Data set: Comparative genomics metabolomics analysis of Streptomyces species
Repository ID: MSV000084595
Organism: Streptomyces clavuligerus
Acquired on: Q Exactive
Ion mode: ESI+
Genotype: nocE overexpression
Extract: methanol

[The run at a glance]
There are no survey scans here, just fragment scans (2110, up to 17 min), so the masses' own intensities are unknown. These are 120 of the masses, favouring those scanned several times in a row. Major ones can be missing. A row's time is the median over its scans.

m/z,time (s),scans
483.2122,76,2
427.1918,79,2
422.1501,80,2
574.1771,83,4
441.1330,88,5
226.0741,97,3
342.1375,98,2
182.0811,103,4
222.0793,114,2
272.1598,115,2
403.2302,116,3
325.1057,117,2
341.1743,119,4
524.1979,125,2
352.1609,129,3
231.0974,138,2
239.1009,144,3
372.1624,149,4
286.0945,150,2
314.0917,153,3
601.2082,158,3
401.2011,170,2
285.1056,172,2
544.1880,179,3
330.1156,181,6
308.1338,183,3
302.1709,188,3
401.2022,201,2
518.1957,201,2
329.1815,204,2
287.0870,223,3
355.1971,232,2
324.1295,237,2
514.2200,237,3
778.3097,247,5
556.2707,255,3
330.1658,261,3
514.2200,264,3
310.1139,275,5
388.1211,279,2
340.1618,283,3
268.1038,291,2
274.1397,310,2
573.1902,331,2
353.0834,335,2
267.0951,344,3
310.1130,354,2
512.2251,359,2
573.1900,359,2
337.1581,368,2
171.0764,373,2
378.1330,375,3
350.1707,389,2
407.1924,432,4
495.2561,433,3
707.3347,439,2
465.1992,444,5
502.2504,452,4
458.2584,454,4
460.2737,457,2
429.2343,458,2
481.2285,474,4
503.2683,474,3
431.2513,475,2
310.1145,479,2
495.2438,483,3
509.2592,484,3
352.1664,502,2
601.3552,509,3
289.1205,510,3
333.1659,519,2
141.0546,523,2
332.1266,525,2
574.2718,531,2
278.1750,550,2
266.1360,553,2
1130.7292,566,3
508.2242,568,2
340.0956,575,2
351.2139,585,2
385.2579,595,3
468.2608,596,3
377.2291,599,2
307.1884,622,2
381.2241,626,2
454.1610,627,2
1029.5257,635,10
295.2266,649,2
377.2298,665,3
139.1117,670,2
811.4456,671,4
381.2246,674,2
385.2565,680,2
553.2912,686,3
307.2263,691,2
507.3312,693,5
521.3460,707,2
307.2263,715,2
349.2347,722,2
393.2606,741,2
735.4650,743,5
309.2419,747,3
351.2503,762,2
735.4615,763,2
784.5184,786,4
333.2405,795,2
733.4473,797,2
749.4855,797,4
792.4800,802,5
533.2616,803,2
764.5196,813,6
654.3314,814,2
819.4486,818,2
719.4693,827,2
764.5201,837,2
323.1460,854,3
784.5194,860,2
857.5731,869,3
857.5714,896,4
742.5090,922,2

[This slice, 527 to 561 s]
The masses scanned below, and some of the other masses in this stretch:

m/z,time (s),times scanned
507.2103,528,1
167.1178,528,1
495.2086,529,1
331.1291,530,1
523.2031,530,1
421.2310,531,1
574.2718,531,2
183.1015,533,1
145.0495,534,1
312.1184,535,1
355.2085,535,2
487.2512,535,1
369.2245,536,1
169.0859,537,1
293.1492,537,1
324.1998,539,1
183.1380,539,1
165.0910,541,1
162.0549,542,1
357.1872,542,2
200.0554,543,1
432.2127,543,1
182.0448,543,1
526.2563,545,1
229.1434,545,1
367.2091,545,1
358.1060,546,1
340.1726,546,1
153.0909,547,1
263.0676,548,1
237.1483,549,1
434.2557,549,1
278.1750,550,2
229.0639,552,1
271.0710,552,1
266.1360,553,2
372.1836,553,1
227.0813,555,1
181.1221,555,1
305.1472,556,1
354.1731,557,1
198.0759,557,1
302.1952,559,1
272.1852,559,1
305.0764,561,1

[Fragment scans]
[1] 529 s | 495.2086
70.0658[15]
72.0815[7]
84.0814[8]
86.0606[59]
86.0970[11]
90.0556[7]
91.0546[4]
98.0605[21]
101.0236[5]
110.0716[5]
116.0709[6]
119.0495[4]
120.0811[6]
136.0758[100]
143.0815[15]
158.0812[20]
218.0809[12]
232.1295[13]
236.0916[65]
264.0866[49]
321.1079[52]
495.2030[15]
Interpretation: C22H31N4O9+; most likely C22H30N4O9 as [M+H]+. No structure assigned.
Peak assignments: 70.0658 C4H8N+ | 72.0815 C4H10N+ | 84.0814 C5H10N+ | 86.0606 C4H8NO+ | 86.0970 C5H12N+ | 90.0556 C3H8NO2+ | 98.0605 C5H8NO+ | 101.0236 C4H5O3+ | 110.0716 C5H8N3+ | 116.0709 C5H10NO2+ | 119.0495 C8H7O+ | 120.0811 C8H10N+ | 136.0758 C8H10NO+ | 143.0815 C6H11N2O2+ | 158.0812 C7H12NO3+ | 218.0809 C12H12NO3+ | 232.1295 C9H18N3O4+ | 236.0916 C12H14NO4+ | 264.0866 C13H14NO5+ | 321.1079 C15H17N2O6+

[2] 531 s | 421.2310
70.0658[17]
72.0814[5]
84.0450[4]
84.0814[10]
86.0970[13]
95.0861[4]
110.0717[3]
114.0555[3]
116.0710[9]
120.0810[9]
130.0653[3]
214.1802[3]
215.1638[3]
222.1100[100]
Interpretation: Low-mass fragments fit 120.0810 C8H10N+, 116.0710 C5H10NO2+, 86.0970 C5H12N+, 84.0814 C5H10N+, 70.0658 C4H8N+. No confident formula. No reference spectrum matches.

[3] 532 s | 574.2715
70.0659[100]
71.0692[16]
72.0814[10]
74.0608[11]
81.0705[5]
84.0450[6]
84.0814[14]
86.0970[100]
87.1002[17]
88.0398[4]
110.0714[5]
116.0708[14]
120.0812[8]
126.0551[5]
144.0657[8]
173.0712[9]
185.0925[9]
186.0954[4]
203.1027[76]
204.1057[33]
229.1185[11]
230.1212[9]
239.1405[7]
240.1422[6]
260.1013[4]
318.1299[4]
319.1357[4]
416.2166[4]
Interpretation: Low-mass fragments fit 144.0657 C6H10NO3+, 120.0812 C8H10N+, 116.0708 C5H10NO2+, 110.0714 C5H8N3+, 86.0970 C5H12N+, 84.0814 C5H10N+, 84.0450 C4H6NO+, 72.0814 C4H10N+. No confident formula. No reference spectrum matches.

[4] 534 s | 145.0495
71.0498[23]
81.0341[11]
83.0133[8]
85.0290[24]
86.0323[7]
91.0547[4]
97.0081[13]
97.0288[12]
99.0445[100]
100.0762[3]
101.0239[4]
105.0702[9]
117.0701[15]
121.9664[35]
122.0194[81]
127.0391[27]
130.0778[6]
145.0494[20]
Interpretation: The ion is C6H9O4+.
Peak assignments: 71.0498 C4H7O+ | 81.0341 C5H5O+ | 83.0133 C4H3O2+ | 85.0290 C4H5O2+ | 97.0288 C5H5O2+ | 99.0445 C5H7O2+ | 127.0391 C6H7O3+ | 145.0494 C6H9O4+ (precursor)

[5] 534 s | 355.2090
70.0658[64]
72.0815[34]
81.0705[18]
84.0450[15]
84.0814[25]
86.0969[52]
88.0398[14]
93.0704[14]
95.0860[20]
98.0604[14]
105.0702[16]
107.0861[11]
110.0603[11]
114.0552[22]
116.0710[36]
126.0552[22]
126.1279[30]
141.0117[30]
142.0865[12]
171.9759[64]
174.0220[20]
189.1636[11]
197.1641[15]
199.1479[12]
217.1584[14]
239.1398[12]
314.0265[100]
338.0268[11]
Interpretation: Low-mass fragments fit 142.0865 C7H12NO2+, 126.1279 C8H16N+, 126.0552 C6H8NO2+, 116.0710 C5H10NO2+, 114.0552 C5H8NO2+, 110.0603 C6H8NO+, 107.0861 C8H11+, 105.0702 C8H9+, 98.0604 C5H8NO+, 95.0860 C7H11+, 93.0704 C7H9+, 88.0398 C3H6NO2+, 86.0969 C5H12N+, 84.0814 C5H10N+, 84.0450 C4H6NO+, 81.0705 C6H9+, 72.0815 C4H10N+, 70.0658 C4H8N+. No confident formula. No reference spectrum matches.

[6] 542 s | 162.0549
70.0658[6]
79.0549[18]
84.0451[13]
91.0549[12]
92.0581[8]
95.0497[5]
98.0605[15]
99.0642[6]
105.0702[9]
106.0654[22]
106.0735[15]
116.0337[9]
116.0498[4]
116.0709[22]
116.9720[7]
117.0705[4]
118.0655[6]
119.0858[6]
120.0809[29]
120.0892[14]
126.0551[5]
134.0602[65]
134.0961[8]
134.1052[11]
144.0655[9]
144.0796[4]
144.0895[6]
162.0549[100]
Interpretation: The ion is C9H8NO2+.

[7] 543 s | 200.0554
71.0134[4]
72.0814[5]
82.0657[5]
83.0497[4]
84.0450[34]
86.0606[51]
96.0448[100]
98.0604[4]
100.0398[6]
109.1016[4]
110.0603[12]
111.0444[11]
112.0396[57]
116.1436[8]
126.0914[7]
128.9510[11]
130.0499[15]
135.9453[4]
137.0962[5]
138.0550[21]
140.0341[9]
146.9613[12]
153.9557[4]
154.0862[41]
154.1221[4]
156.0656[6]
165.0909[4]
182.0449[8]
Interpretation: [M+H]+ of C8H9NO5; a weak lead is Clavulanic acid, O=C(O)C1C(=CCO)OC2CC(=O)N21 or something close to it.
Peak assignments: 71.0134 C3H3O2+ | 82.0657 C5H8N+ | 84.0450 C4H6NO+ | 86.0606 C4H8NO+ | 96.0448 C5H6NO+ | 98.0604 C5H8NO+ | 100.0398 C4H6NO2+ | 110.0603 C6H8NO+ | 111.0444 C6H7O2+ | 112.0396 C5H6NO2+ | 130.0499 C5H8NO3+ | 138.0550 C7H8NO2+ | 140.0341 C6H6NO3+ | 156.0656 C7H10NO3+ | 182.0449 C8H8NO4+
Structure candidates for C8H9NO5 [M+H]+, most likely first: 0.45 Clavulanic acid, O=C(O)C1C(=CCO)OC2CC(=O)N21 | 0.25 2-(prop-2-ynoylamino)pentanedioic acid, C#CC(=O)NC(CCC(=O)O)C(=O)O | 0.30 something else

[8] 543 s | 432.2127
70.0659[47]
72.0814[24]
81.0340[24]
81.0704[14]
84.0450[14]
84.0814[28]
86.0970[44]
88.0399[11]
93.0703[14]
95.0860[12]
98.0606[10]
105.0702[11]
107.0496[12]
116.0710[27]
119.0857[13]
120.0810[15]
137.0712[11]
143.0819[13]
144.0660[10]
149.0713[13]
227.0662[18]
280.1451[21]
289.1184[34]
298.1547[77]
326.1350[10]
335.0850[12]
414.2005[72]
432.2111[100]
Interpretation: Low-mass fragments fit 144.0660 C6H10NO3+, 143.0819 C6H11N2O2+, 137.0712 C7H9N2O+, 120.0810 C8H10N+, 119.0857 C9H11+, 116.0710 C5H10NO2+, 107.0496 C7H7O+, 105.0702 C8H9+, 98.0606 C5H8NO+, 95.0860 C7H11+, 93.0703 C7H9+, 88.0399 C3H6NO2+, 86.0970 C5H12N+, 84.0814 C5H10N+, 84.0450 C4H6NO+, 81.0704 C6H9+, 81.0340 C5H5O+, 72.0814 C4H10N+. No confident formula. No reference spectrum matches.

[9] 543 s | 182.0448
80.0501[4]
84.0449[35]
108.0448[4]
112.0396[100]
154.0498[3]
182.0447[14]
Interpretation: Appears at about the same time as scan 7, and the two masses fit one molecule, C8H9NO5, as [M+H]+ there and [M+H-H2O]+ here. So this ion is probably C8H8NO4+.
Peak assignments: 80.0501 C5H6N+ | 84.0449 C4H6NO+ | 112.0396 C5H6NO2+ | 182.0447 C8H8NO4+ (precursor)

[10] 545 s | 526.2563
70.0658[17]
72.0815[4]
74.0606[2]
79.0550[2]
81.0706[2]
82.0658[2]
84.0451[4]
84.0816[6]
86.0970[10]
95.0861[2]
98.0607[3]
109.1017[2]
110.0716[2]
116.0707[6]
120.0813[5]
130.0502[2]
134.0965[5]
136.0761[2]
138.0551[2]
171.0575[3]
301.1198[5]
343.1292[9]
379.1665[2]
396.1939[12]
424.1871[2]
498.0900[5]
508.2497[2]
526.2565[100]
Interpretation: Low-mass fragments fit 138.0551 C7H8NO2+, 136.0761 C8H10NO+, 134.0965 C9H12N+, 130.0502 C5H8NO3+, 120.0813 C8H10N+, 116.0707 C5H10NO2+, 110.0716 C5H8N3+, 109.1017 C8H13+, 98.0607 C5H8NO+, 95.0861 C7H11+, 86.0970 C5H12N+, 84.0451 C4H6NO+, 82.0658 C5H8N+, 81.0706 C6H9+, 74.0606 C3H8NO+, 70.0658 C4H8N+. No confident formula. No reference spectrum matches.

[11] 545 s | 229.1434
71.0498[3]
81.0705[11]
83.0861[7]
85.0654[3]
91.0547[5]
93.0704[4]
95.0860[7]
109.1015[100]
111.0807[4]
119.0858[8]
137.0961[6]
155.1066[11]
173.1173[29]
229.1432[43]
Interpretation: C12H21O4+; most likely C12H20O4 as [M+H]+. No structure assigned.
Peak assignments: 81.0705 C6H9+ | 83.0861 C6H11+ | 91.0547 C7H7+ | 95.0860 C7H11+ | 109.1015 C8H13+ | 111.0807 C7H11O+ | 119.0858 C9H11+ | 137.0961 C9H13O+ | 155.1066 C9H15O2+ | 173.1173 C9H17O3+ | 229.1432 C12H21O4+ (precursor)

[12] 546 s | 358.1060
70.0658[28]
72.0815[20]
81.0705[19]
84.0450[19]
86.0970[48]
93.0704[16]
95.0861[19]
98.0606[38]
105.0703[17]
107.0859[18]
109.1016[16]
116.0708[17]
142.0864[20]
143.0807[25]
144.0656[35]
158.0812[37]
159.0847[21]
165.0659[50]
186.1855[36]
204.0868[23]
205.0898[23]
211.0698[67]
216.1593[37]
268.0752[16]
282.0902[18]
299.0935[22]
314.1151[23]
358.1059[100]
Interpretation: Low-mass fragments fit 165.0659 C8H9N2O2+, 158.0812 C7H12NO3+, 144.0656 C6H10NO3+, 142.0864 C7H12NO2+, 116.0708 C5H10NO2+, 109.1016 C8H13+, 107.0859 C8H11+, 105.0703 C8H9+, 98.0606 C5H8NO+, 95.0861 C7H11+, 93.0704 C7H9+, 86.0970 C5H12N+, 84.0450 C4H6NO+, 81.0705 C6H9+, 72.0815 C4H10N+, 70.0658 C4H8N+. No confident formula. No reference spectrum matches.

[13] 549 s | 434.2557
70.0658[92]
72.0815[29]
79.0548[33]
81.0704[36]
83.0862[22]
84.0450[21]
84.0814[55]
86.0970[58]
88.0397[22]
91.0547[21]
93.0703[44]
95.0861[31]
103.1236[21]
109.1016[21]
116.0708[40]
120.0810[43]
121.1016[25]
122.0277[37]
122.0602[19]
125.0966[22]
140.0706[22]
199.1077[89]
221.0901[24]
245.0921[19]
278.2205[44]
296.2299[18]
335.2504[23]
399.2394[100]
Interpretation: Low-mass fragments fit 140.0706 C7H10NO2+, 125.0966 C8H13O+, 122.0602 C7H8NO+, 121.1016 C9H13+, 120.0810 C8H10N+, 116.0708 C5H10NO2+, 109.1016 C8H13+, 103.1236 C5H15N2+, 95.0861 C7H11+, 93.0703 C7H9+, 91.0547 C7H7+, 88.0397 C3H6NO2+, 86.0970 C5H12N+, 84.0814 C5H10N+, 84.0450 C4H6NO+, 83.0862 C6H11+, 81.0704 C6H9+, 79.0548 C6H7+, 72.0815 C4H10N+, 70.0658 C4H8N+. No confident formula. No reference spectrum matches.

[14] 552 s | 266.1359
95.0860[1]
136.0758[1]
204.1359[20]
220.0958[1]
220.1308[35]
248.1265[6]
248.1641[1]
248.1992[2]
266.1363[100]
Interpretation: C12H21NNaO4+; most likely C12H21NO4 as [M+Na]+. No structure assigned.
Peak assignments: 204.1359 C11H19NNaO+ | 220.1308 C11H19NNaO2+ | 248.1265 C12H19NNaO3+ | 266.1363 C12H21NNaO4+ (precursor)

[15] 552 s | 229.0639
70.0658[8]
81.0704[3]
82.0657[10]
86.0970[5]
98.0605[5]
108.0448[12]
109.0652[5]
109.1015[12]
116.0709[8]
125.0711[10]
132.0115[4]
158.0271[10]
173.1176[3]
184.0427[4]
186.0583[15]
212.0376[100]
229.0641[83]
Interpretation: The ion is C9H13N2O3S+.
Peak assignments: 70.0658 C4H8N+ | 82.0657 C5H8N+ | 98.0605 C5H8NO+ | 108.0448 C6H6NO+ | 109.0652 C7H9O+ | 109.1015 C8H13+ | 116.0709 C5H10NO2+ | 125.0711 C6H9N2O+ | 158.0271 C6H8NO2S+ | 186.0583 C8H12NO2S+ | 212.0376 C9H10NO3S+ | 229.0641 C9H13N2O3S+ (precursor)

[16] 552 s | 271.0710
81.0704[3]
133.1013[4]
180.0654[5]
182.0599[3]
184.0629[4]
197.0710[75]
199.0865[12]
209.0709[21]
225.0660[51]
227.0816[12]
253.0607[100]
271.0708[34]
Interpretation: C14H11N2O4+; most likely C14H10N2O4 as [M+H]+. No structure assigned.
Peak assignments: 197.0710 C12H9N2O+ | 199.0865 C12H11N2O+ | 209.0709 C13H9N2O+ | 225.0660 C13H9N2O2+ | 227.0816 C13H11N2O2+ | 253.0607 C14H9N2O3+ | 271.0708 C14H11N2O4+ (precursor)

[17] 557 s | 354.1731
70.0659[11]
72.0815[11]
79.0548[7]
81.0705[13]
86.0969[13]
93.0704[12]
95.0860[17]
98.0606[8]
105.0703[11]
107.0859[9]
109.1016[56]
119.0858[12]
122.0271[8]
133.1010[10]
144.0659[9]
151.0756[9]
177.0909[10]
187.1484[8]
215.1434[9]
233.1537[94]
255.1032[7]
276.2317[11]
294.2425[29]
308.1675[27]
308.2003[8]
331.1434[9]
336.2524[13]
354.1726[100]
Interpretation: C18H28NO4S+; most likely C18H27NO4S as [M+H]+. No structure assigned.
Peak assignments: 70.0659 C4H8N+ | 72.0815 C4H10N+ | 79.0548 C6H7+ | 81.0705 C6H9+ | 86.0969 C5H12N+ | 93.0704 C7H9+ | 95.0860 C7H11+ | 98.0606 C5H8NO+ | 105.0703 C8H9+ | 107.0859 C8H11+ | 109.1016 C8H13+ | 119.0858 C9H11+ | 122.0271 C3H8NO2S+ | 133.1010 C10H13+ | 144.0659 C6H10NO3+ | 151.0756 C9H11O2+ | 177.0909 C11H13O2+ | 187.1484 C14H19+ | 215.1434 C15H19O+ | 233.1537 C15H21O2+ | 354.1726 C18H28NO4S+ (precursor)

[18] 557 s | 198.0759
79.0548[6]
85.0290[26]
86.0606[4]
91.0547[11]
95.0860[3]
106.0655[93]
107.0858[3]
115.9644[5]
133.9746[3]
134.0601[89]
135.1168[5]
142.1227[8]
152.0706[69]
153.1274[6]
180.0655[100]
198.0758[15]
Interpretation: C9H12NO4+; most likely C9H11NO4 as [M+H]+. No structure assigned.
Peak assignments: 79.0548 C6H7+ | 85.0290 C4H5O2+ | 86.0606 C4H8NO+ | 91.0547 C7H7+ | 106.0655 C7H8N+ | 134.0601 C8H8NO+ | 152.0706 C8H10NO2+ | 180.0655 C9H10NO3+ | 198.0758 C9H12NO4+ (precursor)
Structure candidates for C9H11NO4 [M+H]+, most likely first: 0.26 2-pyrrol-1-ylpentanedioic acid, O=C(O)CCC(C(=O)O)n1cccc1 | 0.74 something else

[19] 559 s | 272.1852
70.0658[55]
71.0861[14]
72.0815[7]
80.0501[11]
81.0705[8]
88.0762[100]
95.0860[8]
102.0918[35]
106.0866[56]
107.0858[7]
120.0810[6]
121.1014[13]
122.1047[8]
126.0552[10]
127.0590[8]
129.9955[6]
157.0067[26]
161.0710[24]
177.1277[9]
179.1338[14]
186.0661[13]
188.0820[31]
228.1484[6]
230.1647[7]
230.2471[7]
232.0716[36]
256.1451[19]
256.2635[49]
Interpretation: The ion is C14H26NO4+.
Peak assignments: 71.0861 C5H11+ | 81.0705 C6H9+ | 95.0860 C7H11+ | 107.0858 C8H11+ | 121.1014 C9H13+ | 177.1277 C12H17O+

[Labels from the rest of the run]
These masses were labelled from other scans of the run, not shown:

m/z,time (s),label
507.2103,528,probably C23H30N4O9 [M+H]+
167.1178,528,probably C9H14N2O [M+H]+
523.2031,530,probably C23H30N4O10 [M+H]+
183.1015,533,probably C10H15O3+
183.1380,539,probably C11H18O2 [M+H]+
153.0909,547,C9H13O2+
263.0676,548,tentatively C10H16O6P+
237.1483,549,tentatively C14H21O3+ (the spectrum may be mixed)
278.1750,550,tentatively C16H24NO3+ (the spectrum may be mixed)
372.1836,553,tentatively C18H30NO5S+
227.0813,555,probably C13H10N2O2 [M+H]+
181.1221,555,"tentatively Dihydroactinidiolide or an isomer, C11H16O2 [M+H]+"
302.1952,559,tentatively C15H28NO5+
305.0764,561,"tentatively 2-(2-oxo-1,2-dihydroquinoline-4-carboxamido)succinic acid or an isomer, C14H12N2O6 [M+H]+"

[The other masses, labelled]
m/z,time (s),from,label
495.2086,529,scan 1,probably C22H30N4O9 [M+H]+
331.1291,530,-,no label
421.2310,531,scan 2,no label
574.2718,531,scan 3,no label
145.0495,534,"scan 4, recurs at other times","C6H9O4+ (perhaps background, or a peak's tail)"
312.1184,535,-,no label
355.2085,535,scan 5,no label
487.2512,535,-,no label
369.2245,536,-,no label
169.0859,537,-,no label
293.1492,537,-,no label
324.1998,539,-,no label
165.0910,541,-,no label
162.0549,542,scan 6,probably C9H8NO2+
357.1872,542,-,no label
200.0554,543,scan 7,"tentatively Clavulanic acid or an isomer, C8H9NO5 [M+H]+"
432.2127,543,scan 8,no label
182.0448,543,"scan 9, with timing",probably [M+H-H2O]+ of the molecule that gives 200.0554 (tentatively Clavulanic acid or an isomer)
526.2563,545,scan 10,no label
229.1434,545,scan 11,probably C12H20O4 [M+H]+
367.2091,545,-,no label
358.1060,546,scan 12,no label
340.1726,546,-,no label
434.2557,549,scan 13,no label
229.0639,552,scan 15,C9H13N2O3S+
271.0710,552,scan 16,probably C14H10N2O4 [M+H]+
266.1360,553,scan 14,probably C12H21NO4 [M+Na]+
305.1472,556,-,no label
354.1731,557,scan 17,probably C18H27NO4S [M+H]+
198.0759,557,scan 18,probably C9H11NO4 [M+H]+
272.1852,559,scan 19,C14H26NO4+

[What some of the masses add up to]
- At 543 s, 2 masses probably come from one molecule, tentatively Clavulanic acid or an isomer (C8H9NO5): 200.0554 [M+H]+ and 182.0448 [M+H-H2O]+.